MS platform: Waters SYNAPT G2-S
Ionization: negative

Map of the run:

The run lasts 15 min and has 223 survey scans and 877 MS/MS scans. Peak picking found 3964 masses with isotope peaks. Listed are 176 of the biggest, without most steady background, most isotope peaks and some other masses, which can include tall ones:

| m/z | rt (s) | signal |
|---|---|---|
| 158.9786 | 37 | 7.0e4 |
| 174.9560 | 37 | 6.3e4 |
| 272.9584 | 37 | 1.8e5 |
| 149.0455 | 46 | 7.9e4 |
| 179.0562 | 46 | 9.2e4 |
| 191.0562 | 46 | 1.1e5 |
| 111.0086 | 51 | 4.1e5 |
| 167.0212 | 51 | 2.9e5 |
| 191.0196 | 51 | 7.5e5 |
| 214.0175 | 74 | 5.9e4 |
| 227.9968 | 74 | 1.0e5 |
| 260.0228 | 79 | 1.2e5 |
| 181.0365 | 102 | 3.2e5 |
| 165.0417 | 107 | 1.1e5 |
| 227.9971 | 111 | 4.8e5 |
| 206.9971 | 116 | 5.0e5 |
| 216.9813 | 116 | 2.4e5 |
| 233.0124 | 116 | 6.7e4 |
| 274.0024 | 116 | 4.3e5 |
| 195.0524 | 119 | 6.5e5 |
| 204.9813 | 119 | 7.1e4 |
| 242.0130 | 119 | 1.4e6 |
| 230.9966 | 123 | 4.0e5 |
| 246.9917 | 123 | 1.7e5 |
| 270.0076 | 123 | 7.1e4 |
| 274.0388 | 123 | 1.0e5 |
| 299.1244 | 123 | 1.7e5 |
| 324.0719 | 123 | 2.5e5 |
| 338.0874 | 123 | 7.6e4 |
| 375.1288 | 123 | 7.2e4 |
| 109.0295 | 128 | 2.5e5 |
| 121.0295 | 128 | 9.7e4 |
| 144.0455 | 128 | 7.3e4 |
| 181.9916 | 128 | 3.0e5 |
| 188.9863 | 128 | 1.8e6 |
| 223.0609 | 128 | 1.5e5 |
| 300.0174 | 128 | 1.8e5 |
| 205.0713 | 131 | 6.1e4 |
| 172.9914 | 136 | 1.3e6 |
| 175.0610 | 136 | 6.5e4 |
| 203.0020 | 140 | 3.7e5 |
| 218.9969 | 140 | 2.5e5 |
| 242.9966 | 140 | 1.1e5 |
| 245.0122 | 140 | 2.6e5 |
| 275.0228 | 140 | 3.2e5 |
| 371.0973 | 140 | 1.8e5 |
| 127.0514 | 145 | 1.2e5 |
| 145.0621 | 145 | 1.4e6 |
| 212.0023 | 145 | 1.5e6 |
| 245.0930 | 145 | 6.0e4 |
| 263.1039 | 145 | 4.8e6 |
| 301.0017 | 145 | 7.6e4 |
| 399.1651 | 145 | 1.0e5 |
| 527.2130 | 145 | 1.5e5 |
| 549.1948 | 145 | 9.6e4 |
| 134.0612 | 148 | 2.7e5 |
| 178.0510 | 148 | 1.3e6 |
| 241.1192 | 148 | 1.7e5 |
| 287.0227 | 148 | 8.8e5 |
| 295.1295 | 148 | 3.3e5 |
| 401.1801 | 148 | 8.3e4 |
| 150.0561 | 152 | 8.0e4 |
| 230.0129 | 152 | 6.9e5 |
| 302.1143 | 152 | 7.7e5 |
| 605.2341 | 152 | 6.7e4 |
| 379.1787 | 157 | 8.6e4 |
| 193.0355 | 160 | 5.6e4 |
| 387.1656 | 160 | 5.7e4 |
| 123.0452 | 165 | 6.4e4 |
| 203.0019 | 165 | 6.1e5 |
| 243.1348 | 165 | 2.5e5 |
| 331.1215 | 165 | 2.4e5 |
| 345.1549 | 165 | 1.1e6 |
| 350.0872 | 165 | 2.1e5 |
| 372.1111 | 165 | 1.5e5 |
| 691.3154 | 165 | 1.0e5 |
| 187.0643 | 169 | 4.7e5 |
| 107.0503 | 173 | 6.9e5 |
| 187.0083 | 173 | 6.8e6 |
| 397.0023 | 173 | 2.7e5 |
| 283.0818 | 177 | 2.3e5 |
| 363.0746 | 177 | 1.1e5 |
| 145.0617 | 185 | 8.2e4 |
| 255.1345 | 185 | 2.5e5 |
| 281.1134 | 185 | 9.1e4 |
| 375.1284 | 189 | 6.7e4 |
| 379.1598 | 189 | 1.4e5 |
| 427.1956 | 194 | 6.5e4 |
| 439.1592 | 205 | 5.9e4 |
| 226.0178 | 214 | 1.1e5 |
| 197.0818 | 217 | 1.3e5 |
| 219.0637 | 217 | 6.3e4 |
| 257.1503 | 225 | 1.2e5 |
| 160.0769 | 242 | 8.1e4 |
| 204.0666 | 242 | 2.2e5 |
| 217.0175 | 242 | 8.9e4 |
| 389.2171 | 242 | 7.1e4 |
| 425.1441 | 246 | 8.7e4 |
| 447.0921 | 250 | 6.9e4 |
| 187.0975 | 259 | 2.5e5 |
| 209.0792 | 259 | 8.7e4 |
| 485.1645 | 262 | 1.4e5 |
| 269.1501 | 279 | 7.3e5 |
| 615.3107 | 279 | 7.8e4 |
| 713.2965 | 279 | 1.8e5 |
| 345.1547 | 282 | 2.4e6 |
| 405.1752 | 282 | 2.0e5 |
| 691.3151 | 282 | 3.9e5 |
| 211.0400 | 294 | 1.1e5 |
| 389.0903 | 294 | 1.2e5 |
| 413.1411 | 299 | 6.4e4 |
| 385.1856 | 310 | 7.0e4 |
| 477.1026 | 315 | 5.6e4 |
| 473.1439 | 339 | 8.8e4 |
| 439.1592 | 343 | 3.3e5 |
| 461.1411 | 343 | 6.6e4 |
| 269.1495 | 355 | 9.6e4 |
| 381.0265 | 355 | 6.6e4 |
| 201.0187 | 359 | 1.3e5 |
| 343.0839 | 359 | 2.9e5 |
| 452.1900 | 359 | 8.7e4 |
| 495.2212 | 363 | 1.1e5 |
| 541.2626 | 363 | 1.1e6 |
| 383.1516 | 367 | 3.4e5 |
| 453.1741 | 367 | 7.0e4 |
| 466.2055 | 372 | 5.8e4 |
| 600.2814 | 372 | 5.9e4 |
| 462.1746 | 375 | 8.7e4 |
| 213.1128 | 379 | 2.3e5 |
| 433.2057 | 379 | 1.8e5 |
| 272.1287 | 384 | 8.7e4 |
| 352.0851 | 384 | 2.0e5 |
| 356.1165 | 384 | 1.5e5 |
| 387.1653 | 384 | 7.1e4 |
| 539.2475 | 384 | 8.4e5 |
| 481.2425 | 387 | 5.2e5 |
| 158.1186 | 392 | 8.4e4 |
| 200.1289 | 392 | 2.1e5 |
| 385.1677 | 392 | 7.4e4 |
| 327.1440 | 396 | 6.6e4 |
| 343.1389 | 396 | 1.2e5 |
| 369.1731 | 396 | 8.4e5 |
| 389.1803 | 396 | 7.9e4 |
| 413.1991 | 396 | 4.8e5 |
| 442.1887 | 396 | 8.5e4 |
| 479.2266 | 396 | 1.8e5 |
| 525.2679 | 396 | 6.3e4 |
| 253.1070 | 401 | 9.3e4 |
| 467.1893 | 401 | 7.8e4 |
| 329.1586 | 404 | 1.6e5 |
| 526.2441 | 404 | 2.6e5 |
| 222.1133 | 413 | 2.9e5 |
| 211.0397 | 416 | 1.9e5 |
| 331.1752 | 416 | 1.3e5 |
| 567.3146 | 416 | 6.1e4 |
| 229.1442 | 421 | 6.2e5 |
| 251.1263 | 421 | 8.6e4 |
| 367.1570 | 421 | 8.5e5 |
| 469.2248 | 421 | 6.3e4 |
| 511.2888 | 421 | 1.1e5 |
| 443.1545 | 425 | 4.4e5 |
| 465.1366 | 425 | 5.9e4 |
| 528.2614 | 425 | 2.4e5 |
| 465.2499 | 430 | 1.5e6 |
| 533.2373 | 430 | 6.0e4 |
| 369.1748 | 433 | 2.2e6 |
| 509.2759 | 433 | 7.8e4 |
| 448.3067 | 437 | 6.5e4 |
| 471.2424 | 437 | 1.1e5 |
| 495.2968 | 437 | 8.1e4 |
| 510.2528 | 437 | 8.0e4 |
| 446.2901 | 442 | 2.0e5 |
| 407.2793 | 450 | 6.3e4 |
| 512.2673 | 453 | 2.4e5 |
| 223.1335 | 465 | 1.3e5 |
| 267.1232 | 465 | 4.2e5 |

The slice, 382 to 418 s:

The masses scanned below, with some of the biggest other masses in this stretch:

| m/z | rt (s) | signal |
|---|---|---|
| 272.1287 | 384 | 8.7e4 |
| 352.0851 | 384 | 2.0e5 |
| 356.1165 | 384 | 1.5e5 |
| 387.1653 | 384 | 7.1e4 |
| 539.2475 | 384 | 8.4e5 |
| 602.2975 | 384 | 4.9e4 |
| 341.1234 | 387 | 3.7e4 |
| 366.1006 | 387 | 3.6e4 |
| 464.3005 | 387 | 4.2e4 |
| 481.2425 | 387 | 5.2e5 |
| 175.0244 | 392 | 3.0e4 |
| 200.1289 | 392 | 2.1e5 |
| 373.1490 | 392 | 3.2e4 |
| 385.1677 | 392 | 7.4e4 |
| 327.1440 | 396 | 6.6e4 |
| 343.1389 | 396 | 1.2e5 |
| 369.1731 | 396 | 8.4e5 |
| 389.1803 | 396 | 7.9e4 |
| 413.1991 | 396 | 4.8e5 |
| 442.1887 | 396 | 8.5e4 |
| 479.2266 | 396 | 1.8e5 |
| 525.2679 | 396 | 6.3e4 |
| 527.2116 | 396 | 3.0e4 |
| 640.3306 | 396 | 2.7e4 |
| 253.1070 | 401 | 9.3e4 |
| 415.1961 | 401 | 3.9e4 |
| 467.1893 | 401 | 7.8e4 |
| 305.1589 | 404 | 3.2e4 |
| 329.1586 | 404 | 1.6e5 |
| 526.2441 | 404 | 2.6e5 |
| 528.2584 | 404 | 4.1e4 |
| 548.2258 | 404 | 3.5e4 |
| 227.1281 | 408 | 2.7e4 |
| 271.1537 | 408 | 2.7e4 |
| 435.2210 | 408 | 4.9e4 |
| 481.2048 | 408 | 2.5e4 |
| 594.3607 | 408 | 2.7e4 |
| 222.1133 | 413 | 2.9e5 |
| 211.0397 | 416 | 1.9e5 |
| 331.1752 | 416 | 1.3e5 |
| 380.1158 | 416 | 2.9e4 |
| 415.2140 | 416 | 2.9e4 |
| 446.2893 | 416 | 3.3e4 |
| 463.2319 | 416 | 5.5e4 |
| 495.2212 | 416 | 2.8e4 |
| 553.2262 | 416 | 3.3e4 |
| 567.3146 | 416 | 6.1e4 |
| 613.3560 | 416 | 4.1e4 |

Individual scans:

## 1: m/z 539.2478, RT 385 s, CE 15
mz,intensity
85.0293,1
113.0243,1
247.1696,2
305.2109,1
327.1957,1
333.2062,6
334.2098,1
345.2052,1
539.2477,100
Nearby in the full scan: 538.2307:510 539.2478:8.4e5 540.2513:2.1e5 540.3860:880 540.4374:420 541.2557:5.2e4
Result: Best ion formula, uncertain: C27H39O11-. This ion alone may not settle the call.

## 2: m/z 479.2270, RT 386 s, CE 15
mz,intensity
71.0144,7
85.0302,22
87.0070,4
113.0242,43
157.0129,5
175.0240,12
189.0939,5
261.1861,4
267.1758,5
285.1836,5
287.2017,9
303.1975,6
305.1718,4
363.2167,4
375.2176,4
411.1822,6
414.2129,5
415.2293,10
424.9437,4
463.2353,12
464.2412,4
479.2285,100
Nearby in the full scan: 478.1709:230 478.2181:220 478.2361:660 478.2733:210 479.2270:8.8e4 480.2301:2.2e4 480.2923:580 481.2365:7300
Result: Mass differences fit C6H8O6 to 303.1975. Fragment formulas: 175.0240 C6H7O6-, 113.0242 C5H5O3-, 85.0302 C4H5O2-. Best ion formula, uncertain: C25H35O9-.
Chance of each structure for C25H36O9 [M-H]-: 11-Oxo-androsterone glucuronide, CC12CC(=O)C3C(CCC4CC(OC5OC(C(=O)O)C(O)C(O)C5O)CCC43C)C1CCC2=O, p=14%; none of these, p=86%

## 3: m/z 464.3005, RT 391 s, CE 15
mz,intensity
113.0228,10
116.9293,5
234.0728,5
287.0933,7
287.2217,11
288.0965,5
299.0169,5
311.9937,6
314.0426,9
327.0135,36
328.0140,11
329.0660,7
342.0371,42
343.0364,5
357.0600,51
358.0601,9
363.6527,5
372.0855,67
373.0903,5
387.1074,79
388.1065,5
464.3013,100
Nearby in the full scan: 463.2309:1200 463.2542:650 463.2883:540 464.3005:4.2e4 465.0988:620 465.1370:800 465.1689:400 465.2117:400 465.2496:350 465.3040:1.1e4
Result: Best ion formula, uncertain: C26H42NO6-. A better scan would help confirm this. Some main peaks are unassigned, so the spectrum may be mixed.

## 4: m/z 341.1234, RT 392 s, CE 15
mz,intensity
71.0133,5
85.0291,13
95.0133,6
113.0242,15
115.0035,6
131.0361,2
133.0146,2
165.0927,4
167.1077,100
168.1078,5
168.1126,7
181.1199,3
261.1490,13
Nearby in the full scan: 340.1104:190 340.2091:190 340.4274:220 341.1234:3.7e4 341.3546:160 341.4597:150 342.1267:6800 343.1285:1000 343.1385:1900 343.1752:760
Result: Best ion formula, uncertain: C16H21O8-. A better scan would help confirm this.

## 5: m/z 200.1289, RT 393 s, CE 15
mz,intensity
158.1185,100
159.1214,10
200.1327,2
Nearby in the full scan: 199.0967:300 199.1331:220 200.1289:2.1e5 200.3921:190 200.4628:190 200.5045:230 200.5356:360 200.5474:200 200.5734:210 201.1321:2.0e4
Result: Likely formula C10H19NO3 ([M-H]-, ion C10H18NO3-).
Chance of each structure for C10H19NO3 [M-H]-: N-Acetylaminooctanoic acid, CCCCCCC(NC(C)=O)C(=O)O, p=43%; 2-acetamido-6-methylheptanoic acid, CC(=O)NC(CCCC(C)C)C(=O)O, p=5%; 2-acetamido-5,5-dimethylhexanoic acid, CC(=O)NC(CCC(C)(C)C)C(=O)O, p=4%; none of these, p=48%

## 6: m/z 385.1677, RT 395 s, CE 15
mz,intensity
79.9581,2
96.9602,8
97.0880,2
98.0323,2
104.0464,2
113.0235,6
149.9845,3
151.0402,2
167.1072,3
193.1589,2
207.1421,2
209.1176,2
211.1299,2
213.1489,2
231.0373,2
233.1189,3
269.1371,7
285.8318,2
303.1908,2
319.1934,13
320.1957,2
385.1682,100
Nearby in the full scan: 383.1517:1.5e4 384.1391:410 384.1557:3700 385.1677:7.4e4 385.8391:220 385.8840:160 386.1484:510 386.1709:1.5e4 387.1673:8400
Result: Likely formula C19H30O6S ([M-H]-, ion C19H29O6S-). A better scan would help confirm this.
Chance of each structure for C19H30O6S [M-H]-: CC12CCC(OS(=O)(=O)O)CC1=CCC1C2CCC2(C)C(O)C(O)CC12, p=9%; CC12CCC3C(CCC4C(O)C(OS(=O)(=O)O)CCC43C)C1CCC2=O, p=7%; 11-beta-Hydroxyandrosterone-3-sulfate, CC12CC(O)C3C(CCC4CC(OS(=O)(=O)O)CCC43C)C1CCC2=O, p=7%; CC12CCC(O)CC1=CC(O)C1C2CCC2(C)C(OS(=O)(=O)O)CCC12, p=3%; none of these, p=74%

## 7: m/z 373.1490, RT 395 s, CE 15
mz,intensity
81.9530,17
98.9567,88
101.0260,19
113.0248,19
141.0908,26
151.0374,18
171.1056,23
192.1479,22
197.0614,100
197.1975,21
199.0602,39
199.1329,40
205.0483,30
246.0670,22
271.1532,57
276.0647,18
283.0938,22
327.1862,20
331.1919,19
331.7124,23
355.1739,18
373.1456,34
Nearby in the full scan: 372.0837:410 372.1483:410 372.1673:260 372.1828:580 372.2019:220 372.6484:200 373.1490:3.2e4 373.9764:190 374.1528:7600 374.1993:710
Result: Best ion formula, uncertain: C17H25O9-. This ion alone may not settle the call.

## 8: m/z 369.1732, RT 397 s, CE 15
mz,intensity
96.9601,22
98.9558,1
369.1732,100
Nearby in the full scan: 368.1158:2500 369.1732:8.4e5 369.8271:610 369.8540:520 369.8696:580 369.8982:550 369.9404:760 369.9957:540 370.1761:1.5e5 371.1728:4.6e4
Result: [M-H]- of C19H30O5S, probably epiandrosterone sulfate, CC12CCC3C(CCC4CC(OS(=O)(=O)O)CCC43C)C1CCC2=O.
Chance of each structure for C19H30O5S [M-H]-: epiandrosterone sulfate, CC12CCC3C(CCC4CC(OS(=O)(=O)O)CCC43C)C1CCC2=O, p=78%; 4-androsten-3beta,17beta-diol 17-sulfate, CC12CCC(O)C=C1CCC1C2CCC2(C)C(OS(=O)(=O)O)CCC12, p=5%; none of these, p=17%

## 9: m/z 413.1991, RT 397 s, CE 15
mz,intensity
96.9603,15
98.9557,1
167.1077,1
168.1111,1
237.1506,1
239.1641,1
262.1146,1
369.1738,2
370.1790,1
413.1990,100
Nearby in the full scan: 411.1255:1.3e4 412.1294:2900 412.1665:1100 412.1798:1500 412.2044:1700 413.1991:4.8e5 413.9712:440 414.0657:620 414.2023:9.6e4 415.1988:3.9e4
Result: Best ion formula, uncertain: C21H31O8-. The selected precursor is its M+2 isotope peak.

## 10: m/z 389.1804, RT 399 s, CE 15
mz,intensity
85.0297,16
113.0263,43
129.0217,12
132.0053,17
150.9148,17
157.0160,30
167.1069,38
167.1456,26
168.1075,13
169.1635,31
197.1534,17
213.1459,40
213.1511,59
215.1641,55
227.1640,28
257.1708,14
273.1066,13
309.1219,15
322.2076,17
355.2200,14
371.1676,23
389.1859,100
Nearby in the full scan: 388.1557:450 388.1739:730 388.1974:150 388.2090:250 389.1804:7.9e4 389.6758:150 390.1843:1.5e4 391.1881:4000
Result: Mass differences fit C6H8O6 to 213.1511.

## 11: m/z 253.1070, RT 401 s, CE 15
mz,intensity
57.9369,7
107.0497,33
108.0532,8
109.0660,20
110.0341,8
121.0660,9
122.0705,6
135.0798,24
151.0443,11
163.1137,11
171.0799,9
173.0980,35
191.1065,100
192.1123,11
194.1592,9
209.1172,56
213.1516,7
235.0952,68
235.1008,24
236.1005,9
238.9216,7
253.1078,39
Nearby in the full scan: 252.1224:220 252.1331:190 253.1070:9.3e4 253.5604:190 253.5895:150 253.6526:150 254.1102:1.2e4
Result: Mass differences fit H2O to 235.0952, CO2 to 209.1172, C6H10O4 to 107.0497. Best ion formula, uncertain: C13H17O5-.

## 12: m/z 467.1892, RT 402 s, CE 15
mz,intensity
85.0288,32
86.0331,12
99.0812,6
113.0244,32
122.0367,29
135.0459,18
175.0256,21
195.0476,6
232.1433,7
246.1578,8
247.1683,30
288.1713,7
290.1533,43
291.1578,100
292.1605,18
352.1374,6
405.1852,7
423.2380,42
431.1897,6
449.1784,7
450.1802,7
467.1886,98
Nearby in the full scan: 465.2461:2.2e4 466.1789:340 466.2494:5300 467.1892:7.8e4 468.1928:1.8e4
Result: Assigned product ions: 291.1578 C17H23O4-, 113.0244 C5H5O3-, 85.0288 C4H5O2-. Likely formula C23H32O10 ([M-H]-, ion C23H31O10-).

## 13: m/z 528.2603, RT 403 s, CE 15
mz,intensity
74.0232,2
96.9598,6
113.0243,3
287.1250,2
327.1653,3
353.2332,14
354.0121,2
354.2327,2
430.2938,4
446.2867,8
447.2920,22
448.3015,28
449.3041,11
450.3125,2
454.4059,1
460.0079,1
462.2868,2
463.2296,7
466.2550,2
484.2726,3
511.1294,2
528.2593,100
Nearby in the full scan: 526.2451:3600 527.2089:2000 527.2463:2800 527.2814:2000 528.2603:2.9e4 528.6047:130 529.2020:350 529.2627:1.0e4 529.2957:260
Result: Mass differences fit CO2 to 484.2726, SO3 to 448.3015. Ion formula C26H42NO8S-; adduct and structure open. A better scan would help confirm this.

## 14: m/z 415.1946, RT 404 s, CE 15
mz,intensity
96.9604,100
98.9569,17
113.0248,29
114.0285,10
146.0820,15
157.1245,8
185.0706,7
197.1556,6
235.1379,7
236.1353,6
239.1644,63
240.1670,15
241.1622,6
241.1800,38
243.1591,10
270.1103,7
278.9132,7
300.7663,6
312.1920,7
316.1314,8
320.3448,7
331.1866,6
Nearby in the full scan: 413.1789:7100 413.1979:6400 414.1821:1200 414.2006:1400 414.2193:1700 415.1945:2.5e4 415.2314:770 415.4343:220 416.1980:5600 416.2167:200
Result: Mass differences fit C6H8O6 to 239.1644. Best ion formula, uncertain: C20H31O9-. A better scan would help confirm this.

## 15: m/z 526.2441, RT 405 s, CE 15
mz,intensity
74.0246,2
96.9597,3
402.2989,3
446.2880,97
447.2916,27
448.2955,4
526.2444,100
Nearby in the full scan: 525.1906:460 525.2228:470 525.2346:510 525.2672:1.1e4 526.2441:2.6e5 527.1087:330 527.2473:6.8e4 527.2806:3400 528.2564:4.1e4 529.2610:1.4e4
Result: Mass differences fit SO3 to 446.2880. Best ion formula, uncertain: C26H40NO8S-.

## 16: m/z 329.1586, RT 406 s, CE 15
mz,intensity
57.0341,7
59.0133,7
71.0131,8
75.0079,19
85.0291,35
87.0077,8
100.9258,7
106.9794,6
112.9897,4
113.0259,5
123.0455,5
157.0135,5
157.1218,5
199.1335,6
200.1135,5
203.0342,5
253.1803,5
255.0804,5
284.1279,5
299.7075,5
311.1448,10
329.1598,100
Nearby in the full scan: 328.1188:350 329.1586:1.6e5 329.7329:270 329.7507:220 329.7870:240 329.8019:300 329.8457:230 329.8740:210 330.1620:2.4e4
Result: Likely formula C16H26O7 ([M-H]-, ion C16H25O7-). A better scan would help confirm this.
Chance of each structure for C16H26O7 [M-H]-: CC1(C)C2CCC1(C)C(OC1OC(C(=O)O)C(O)C(O)C1O)C2, p=7%; CC(C)=CCCC(C)C=COC1OC(C(=O)O)C(O)C(O)C1O, p=3%; none of these, p=90%

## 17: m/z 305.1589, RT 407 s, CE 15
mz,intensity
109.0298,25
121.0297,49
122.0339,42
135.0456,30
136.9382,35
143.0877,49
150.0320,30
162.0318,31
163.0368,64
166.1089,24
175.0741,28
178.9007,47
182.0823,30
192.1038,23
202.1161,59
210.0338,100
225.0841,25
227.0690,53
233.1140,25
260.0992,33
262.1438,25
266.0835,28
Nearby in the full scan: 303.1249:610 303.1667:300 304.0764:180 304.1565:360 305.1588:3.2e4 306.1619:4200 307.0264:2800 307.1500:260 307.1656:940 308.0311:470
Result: Best ion formula, uncertain: C14H25O7-. A better scan would help confirm this. Some main peaks are unassigned, so the spectrum may be mixed.

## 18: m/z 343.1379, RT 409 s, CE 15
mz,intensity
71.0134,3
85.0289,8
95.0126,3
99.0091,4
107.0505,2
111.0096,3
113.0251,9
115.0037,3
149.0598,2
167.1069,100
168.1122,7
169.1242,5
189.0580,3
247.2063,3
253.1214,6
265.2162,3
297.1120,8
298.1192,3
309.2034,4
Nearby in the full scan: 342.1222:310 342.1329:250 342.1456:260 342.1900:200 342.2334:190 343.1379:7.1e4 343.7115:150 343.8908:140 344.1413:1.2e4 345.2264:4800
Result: Mass differences fit C6H8O6 to 167.1069. Likely formula C16H24O8 ([M-H]-, ion C16H23O8-). A better scan would help confirm this.

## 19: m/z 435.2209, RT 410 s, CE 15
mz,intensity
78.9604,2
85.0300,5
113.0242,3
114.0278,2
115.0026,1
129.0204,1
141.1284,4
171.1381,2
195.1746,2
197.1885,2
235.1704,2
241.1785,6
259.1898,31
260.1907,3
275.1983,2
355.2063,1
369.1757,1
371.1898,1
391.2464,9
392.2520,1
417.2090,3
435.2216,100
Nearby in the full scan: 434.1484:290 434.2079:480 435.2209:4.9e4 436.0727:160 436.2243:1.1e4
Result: Mass differences fit C6H8O6 to 259.1898.

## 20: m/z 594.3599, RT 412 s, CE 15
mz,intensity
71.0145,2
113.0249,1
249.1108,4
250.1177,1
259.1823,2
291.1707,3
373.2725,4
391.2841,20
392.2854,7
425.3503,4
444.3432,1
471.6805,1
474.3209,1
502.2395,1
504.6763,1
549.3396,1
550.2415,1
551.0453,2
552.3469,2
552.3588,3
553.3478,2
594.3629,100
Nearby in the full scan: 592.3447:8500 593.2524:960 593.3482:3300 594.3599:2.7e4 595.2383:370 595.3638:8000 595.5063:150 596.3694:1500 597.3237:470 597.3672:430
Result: Mass differences fit C2H2O to 552.3469, C8H13NO5 to 391.2841. Likely formula C32H53NO9 ([M-H]-, ion C32H52NO9-). A better scan would help confirm this.
Chance of each structure for C32H53NO9 [M-H]-: CC(=O)NC1C(OC2CCC3(C)C(CCC4C3CC(O)C3(C)C(C(C)CCC(=O)O)CCC43)C2)OC(CO)C(O)C1O, p=13%; CC(=O)NC1C(OC2CC3C4CCC(C(C)CCC(=O)O)C4(C)CCC3C3(C)CCC(O)CC23)OC(CO)C(O)C1O, p=10%; CC(=O)NC1C(OC2CCC3(C)C(C2)CC(O)C2C3CCC3(C)C(C(C)CCC(=O)O)CCC23)OC(CO)C(O)C1O, p=8%; CC(=O)NC1C(OC2CC3CC(O)CCC3(C)C3CCC4(C)C(C(C)CCC(=O)O)CCC4C23)OC(CO)C(O)C1O, p=8%; none of these, p=61%

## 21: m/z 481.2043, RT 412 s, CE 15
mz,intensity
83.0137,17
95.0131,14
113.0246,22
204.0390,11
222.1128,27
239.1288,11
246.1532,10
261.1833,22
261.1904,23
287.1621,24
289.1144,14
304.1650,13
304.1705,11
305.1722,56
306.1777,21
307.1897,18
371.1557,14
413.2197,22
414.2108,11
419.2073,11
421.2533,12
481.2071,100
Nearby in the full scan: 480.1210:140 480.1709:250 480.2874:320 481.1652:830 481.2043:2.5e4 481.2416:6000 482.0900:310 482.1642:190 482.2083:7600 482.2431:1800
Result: Mass differences fit C6H8O6 to 305.1722. Best ion formula, uncertain: C24H33O10-. A better scan would help confirm this.

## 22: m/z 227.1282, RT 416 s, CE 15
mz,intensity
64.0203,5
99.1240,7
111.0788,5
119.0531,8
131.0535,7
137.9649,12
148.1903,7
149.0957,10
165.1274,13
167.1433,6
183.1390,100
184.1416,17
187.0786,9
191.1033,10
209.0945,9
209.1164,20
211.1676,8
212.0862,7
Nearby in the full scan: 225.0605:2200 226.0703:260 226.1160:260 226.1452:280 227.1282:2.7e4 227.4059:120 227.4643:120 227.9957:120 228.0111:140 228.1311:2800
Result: Mass differences fit CO2 to 183.1390. Likely formula C12H20O4 ([M-H]-, ion C12H19O4-). A better scan would help confirm this.

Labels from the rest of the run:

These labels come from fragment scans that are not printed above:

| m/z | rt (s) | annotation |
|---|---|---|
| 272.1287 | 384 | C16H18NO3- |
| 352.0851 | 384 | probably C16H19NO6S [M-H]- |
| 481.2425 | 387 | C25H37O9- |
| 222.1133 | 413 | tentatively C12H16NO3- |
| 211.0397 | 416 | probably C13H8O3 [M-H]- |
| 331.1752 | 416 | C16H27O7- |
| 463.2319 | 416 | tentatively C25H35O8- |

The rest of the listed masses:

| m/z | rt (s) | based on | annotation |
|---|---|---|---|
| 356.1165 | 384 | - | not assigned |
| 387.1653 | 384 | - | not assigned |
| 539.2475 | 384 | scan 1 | tentatively C27H39O11- |
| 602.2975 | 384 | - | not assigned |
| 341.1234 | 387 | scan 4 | tentatively C16H21O8- |
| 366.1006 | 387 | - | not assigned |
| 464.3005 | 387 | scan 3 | tentatively C26H42NO6- (the spectrum may be mixed) |
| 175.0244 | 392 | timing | probably an in-source fragment of the molecule that gives 479.2266 (tentatively C25H35O9-) |
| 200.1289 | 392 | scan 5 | probably C10H19NO3 [M-H]- |
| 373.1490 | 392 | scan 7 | tentatively C17H25O9- |
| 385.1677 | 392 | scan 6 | probably C19H30O6S [M-H]- |
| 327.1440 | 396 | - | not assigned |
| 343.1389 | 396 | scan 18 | probably C16H24O8 [M-H]- |
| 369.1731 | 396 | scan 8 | likely epiandrosterone sulfate, C19H30O5S [M-H]- |
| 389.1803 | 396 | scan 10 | not assigned |
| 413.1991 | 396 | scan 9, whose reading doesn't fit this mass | not assigned |
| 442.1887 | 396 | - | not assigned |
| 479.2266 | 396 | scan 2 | tentatively C25H35O9- |
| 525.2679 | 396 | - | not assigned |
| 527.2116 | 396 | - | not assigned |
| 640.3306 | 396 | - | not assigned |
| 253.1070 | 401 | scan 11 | tentatively C13H17O5- |
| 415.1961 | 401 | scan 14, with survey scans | probably an isotope peak of 413.1991, and not the ion that its scan alone suggests |
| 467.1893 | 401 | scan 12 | probably C23H32O10 [M-H]- |
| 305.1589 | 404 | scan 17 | tentatively C14H25O7- (the spectrum may be mixed) |
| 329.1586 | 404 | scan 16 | probably C16H26O7 [M-H]- |
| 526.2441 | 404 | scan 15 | tentatively C26H40NO8S- |
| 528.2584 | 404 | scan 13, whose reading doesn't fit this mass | not assigned |
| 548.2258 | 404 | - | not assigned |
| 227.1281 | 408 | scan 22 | probably C12H20O4 [M-H]- |
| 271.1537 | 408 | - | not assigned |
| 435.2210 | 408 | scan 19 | not assigned |
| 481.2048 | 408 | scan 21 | tentatively C24H33O10- |
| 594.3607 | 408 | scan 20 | probably C32H53NO9 [M-H]- |
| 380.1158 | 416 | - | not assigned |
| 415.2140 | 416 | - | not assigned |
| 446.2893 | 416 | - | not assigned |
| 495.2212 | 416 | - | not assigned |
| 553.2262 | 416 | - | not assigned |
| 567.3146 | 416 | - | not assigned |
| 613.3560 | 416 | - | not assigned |